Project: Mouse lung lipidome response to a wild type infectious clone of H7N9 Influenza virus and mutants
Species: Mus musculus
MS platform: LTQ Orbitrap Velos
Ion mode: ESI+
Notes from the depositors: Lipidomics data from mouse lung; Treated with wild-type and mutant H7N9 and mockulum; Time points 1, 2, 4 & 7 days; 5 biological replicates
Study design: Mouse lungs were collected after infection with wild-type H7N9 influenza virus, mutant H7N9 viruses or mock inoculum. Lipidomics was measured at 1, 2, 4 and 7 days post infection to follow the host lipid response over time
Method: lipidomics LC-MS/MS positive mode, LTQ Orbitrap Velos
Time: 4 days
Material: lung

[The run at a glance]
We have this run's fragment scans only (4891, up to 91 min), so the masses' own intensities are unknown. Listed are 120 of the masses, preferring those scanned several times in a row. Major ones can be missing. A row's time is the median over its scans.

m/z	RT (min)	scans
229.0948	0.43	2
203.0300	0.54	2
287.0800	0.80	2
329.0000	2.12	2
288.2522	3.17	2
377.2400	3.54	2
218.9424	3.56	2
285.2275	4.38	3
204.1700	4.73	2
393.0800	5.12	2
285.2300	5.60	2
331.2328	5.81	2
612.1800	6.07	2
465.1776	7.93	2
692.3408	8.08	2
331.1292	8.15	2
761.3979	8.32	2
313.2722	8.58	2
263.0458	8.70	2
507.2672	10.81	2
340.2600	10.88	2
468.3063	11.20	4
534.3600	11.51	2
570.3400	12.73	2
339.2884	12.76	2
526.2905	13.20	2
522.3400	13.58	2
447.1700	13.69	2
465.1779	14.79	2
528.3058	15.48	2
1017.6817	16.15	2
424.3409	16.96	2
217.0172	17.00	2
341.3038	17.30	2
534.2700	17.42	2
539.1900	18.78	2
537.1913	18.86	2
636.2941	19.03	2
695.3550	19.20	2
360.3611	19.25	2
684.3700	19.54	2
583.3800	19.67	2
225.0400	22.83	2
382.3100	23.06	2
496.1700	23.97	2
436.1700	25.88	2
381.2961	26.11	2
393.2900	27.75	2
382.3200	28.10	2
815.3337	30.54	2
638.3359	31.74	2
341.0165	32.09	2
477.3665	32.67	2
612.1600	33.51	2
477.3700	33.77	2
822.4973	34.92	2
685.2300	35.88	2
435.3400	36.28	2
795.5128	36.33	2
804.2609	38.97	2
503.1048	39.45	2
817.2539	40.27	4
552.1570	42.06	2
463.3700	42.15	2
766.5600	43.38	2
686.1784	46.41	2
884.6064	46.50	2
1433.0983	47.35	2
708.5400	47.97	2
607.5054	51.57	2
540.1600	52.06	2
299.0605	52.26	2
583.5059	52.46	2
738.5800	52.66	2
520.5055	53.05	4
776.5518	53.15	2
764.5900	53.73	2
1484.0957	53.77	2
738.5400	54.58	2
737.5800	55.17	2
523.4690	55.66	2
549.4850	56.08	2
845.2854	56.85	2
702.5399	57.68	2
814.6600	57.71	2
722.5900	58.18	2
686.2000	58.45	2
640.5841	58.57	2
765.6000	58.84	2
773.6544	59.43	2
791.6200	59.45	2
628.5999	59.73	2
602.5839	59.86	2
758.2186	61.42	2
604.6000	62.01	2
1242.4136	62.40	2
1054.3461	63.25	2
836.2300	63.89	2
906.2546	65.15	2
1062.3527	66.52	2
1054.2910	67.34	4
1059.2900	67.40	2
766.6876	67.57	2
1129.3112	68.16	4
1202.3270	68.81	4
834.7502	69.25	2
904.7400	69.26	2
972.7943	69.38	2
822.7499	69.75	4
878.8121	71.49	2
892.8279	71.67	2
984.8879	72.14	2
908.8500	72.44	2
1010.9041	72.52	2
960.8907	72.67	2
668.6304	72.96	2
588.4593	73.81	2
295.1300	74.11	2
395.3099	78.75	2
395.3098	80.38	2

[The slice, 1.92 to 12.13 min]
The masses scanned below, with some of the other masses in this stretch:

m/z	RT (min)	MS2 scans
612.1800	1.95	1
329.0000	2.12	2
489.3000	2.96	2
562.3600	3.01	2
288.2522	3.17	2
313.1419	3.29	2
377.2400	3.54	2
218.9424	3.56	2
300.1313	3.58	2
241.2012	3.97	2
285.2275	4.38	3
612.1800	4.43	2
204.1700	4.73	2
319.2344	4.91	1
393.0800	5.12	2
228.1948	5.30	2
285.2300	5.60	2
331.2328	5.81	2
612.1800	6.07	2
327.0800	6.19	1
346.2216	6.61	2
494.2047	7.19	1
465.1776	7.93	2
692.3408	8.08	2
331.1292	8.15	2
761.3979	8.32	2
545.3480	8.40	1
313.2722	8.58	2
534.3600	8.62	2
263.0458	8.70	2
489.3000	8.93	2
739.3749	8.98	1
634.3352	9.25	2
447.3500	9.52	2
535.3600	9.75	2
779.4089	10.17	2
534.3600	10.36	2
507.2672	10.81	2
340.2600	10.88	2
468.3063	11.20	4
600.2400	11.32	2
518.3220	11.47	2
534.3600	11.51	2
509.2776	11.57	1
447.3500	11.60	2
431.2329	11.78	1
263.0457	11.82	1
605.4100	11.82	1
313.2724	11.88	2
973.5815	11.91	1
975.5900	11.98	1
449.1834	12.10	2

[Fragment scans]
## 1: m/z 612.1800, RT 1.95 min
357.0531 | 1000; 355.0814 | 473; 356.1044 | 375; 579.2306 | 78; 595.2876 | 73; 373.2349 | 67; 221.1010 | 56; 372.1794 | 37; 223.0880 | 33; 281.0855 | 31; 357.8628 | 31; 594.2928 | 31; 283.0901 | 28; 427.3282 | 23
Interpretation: Ranked ion formulas (unconfirmed): C27H35NO13P+, score 0.08.

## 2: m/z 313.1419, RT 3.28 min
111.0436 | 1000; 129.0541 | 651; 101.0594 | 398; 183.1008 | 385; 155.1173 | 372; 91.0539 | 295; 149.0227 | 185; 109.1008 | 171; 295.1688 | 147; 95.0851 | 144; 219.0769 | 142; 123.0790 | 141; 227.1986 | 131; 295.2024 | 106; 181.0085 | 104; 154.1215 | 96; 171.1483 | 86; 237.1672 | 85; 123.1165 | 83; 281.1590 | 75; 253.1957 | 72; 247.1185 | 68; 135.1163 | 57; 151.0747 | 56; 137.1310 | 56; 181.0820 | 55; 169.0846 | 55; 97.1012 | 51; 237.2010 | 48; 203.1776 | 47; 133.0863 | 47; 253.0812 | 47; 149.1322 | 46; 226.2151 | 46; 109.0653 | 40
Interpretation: Best ion formula, uncertain: C19H21O4+. Estimated probability 0.66.
Peaks: 91.0539 C7H7+; 95.0851 C7H11+; 97.1012 C7H13+; 101.0594 C5H9O2+; 109.0653 C7H9O+; 109.1008 C8H13+; 111.0436 C6H7O2+; 123.1165 C9H15+ (loss of C10H6O4); 129.0541 C6H9O3+ (loss of C13H12O); 135.1163 C10H15+ (loss of C9H6O4); 149.0227 C8H5O3+ (loss of C11H16O); 149.1322 C11H17+ (loss of C8H4O4); 151.0747 C9H11O2+ (loss of C10H10O2); 169.0846 C9H13O3+ (loss of C10H8O); 183.1008 C10H15O3+ (loss of C9H6O)

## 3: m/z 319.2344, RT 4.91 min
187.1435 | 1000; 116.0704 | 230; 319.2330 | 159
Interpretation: Likely formula C14H30N4O4 ([M+H]+, ion C14H31N4O4+). Estimated probability 0.86.
Chance of each structure for C14H30N4O4 [M+H]+: COC(=O)NCCCNCCCCNCCCNC(=O)OC (in silico): 0.20; something else: 0.80
Peaks: 116.0704 C5H10NO2+; 187.1435 C9H19N2O2+ (loss of C5H12N2O2); 319.2330 precursor

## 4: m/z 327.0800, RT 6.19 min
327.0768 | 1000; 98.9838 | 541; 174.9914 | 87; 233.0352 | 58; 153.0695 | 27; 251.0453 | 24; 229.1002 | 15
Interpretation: Ranked ion formulas (unconfirmed): C16H20ClO3S+, score 0.08.

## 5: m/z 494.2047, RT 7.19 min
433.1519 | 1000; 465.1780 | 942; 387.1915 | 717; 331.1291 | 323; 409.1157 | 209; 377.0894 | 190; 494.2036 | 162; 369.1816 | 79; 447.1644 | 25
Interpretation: Ranked ion formulas (unconfirmed): C30H28N3O4+, score 0.16.

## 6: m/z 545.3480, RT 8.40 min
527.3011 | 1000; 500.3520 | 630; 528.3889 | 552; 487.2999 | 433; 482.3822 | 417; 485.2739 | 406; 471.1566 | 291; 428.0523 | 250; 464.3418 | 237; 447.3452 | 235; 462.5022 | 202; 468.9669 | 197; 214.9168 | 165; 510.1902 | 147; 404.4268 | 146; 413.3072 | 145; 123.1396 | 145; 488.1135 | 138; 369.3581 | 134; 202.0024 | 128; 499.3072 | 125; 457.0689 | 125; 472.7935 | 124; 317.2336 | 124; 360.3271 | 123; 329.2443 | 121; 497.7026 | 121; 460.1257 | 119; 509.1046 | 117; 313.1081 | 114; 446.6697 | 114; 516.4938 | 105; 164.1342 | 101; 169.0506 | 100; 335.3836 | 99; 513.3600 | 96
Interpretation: Mass differences fit C2H6O to 499.3072, C5H8O4 to 413.3072.

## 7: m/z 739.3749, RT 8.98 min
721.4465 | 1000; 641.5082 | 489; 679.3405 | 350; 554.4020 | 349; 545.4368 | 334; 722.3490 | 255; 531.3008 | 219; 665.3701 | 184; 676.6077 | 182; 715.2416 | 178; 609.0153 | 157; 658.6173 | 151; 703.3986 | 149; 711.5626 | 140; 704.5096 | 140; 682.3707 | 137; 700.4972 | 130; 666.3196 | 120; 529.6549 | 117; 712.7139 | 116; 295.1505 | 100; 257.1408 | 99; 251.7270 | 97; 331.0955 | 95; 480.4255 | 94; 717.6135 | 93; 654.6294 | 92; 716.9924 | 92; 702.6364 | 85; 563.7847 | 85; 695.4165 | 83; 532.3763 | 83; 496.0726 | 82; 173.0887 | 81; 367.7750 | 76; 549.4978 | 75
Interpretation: Mass differences fit NH3 to 722.3490, HCl to 703.3986.

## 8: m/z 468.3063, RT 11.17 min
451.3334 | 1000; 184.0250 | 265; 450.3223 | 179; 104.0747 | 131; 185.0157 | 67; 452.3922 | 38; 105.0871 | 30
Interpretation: Best ion formula, uncertain: C22H47NO7P+. Much of the strong signal is not assigned to this ion.

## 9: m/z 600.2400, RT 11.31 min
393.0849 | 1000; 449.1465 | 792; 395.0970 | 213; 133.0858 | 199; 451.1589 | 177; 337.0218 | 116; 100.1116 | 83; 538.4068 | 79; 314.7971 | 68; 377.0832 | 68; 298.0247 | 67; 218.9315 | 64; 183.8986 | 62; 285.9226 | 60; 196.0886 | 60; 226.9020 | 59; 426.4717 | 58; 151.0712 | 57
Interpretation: Small ions: 133.0858 C6H13O3+, 100.1116 C6H14N+. Possible markers: 133.0858 (polyethylene glycol unit).

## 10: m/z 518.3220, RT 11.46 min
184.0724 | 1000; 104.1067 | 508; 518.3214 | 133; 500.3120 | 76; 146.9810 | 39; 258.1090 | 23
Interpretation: Likely formula C26H48NO7P ([M+H]+, ion C26H49NO7P+). Estimated probability 0.89.
Peaks: 104.1067 C5H14NO+; 184.0724 C5H15NO4P+; 500.3120 C26H47NO6P+ (loss of H2O); 518.3214 precursor

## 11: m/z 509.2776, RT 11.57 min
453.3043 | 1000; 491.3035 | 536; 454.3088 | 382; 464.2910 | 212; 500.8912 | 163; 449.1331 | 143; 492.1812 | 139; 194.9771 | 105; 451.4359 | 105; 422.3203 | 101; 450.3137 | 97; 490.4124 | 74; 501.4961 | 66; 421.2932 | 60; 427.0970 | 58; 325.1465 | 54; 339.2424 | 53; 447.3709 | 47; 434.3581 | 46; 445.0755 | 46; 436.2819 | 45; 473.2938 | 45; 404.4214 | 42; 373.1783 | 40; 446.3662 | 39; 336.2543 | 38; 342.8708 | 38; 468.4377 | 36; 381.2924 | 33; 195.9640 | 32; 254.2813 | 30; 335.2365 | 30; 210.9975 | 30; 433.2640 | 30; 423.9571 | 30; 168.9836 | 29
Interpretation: Best ion formula, uncertain: C29H43NaO4P+. This ion alone may not settle the call.

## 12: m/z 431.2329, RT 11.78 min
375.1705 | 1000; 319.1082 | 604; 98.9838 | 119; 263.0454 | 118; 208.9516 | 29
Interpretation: Mass differences fit C4H8 to 375.1705. Ranked ion formulas (unconfirmed): C25H36O4P+, score 0.19.

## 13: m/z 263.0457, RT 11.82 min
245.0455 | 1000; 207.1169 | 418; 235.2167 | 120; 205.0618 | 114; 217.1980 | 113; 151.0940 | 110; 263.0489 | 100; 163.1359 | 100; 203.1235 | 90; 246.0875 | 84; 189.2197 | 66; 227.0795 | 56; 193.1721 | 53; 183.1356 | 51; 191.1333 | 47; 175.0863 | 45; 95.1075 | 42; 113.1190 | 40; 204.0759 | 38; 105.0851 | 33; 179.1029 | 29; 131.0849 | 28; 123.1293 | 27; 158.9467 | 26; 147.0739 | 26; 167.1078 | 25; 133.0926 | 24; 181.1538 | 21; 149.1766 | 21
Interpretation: Best ion formula, uncertain: C13H12O4P+. This scan alone may not settle the call. Much of the strong signal is not assigned to this ion.

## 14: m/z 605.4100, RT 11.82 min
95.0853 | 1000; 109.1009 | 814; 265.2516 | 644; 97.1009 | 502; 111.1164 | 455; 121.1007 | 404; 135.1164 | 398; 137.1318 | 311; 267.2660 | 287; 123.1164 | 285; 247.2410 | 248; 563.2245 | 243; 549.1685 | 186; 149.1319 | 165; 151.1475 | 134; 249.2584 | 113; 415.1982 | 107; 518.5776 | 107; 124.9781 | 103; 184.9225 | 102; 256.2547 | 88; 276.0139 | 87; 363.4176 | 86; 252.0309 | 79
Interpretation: Small ions: 151.1475 C11H19+, 149.1319 C11H17+, 137.1318 C10H17+, 135.1164 C10H15+, 123.1164 C9H15+, 121.1007 C9H13+, 111.1164 C8H15+, 109.1009 C8H13+, 97.1009 C7H13+, 95.0853 C7H11+.

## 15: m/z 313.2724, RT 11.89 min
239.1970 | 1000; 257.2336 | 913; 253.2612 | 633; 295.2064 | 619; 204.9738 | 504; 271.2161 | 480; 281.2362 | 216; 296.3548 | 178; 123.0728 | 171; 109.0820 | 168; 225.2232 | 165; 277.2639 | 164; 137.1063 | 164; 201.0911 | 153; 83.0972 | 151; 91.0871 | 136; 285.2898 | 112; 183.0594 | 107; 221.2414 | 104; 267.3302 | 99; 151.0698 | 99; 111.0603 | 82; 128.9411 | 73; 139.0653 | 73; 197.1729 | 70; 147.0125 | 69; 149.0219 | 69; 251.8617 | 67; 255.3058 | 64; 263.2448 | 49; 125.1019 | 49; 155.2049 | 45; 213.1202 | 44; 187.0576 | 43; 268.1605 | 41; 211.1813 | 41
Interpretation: Ion formula C19H37O3+; adduct and structure open. This scan alone may not settle the call. Much of the strong signal is not assigned to this ion.

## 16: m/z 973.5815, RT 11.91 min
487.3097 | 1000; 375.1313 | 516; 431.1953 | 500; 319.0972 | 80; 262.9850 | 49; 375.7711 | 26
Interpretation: Best ion formula, uncertain: C58H87O8P2+. This scan alone may not settle the call. Estimated probability 0.78.
Peaks: 262.9850 C8H9O6P2+; 375.1313 C13H29O8P2+

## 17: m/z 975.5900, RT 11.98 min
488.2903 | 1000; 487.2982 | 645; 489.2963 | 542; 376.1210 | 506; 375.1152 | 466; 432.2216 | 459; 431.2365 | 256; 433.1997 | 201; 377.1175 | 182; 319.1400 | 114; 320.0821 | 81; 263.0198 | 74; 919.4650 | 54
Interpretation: Best ion formula, uncertain: C58H87O8P2+. What was isolated is the M+2 isotope of that ion. Estimated probability 0.51.

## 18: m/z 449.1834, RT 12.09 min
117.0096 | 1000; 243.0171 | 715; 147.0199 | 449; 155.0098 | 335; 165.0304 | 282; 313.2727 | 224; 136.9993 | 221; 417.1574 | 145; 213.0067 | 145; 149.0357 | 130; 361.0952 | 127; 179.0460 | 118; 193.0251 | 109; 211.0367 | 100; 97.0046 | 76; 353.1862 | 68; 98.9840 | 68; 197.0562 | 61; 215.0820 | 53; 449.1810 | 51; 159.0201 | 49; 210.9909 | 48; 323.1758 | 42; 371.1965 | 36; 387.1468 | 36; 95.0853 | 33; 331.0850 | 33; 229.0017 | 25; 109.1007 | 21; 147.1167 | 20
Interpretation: Best ion formula, uncertain: C20H35O7P2+. Estimated probability 0.58.
Peaks: 97.0046 CH6O3P+; 98.9840 H4O4P+; 136.9993 C3H6O4P+; 147.0199 C5H8O3P+; 149.0357 C5H10O3P+; 159.0201 C6H8O3P+; 165.0304 C5H10O4P+; 179.0460 C6H12O4P+; 210.9909 C5H9O5P2+; 213.0067 C5H11O5P2+; 215.0820 C10H16O3P+; 243.0171 C6H13O6P2+; 323.1758 C18H28O3P+ (loss of C2H7O4P); 353.1862 C19H30O4P+ (loss of CH5O3P); 361.0952 C15H23O6P2+ (loss of C5H12O); 417.1574 C19H31O6P2+ (loss of CH4O); 449.1810 precursor

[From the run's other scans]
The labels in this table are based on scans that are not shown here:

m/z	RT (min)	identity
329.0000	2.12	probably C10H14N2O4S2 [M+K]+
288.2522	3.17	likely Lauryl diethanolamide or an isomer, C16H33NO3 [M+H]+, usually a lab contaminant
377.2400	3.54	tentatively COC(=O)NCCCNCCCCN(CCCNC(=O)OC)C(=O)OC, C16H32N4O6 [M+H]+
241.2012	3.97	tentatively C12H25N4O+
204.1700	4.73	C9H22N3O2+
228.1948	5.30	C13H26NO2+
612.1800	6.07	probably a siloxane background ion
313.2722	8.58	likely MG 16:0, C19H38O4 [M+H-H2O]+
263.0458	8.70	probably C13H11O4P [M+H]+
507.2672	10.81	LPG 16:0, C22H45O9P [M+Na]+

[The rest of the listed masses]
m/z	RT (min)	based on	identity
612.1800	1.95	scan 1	unlabelled
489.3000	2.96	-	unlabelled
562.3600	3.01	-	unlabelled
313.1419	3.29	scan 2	tentatively C19H21O4+
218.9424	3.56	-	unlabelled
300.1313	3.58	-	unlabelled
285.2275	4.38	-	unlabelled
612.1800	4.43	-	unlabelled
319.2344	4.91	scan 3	probably C14H30N4O4 [M+H]+
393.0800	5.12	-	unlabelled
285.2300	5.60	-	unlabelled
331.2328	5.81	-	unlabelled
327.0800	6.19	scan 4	unlabelled
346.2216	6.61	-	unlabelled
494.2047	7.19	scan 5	unlabelled
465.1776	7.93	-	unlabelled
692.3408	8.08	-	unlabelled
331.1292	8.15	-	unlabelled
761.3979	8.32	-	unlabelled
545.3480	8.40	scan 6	unlabelled
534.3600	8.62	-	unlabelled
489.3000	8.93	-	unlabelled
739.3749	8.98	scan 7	unlabelled
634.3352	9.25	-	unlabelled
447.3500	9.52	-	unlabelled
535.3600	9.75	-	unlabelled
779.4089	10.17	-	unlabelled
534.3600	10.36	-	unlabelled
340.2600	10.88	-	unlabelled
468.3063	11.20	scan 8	tentatively C22H47NO7P+ (the spectrum may be mixed)
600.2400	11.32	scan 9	unlabelled
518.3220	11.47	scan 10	probably C26H48NO7P [M+H]+
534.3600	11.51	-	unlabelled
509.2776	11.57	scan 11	tentatively C29H43NaO4P+
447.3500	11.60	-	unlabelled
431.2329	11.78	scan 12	unlabelled
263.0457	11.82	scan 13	tentatively C13H12O4P+ (the spectrum may be mixed)
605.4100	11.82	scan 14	unlabelled
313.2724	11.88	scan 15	probably C19H37O3+ (the spectrum may be mixed)
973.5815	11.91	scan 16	tentatively C58H87O8P2+
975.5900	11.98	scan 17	perhaps an isotope peak of C58H87O8P2+
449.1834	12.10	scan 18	tentatively C20H35O7P2+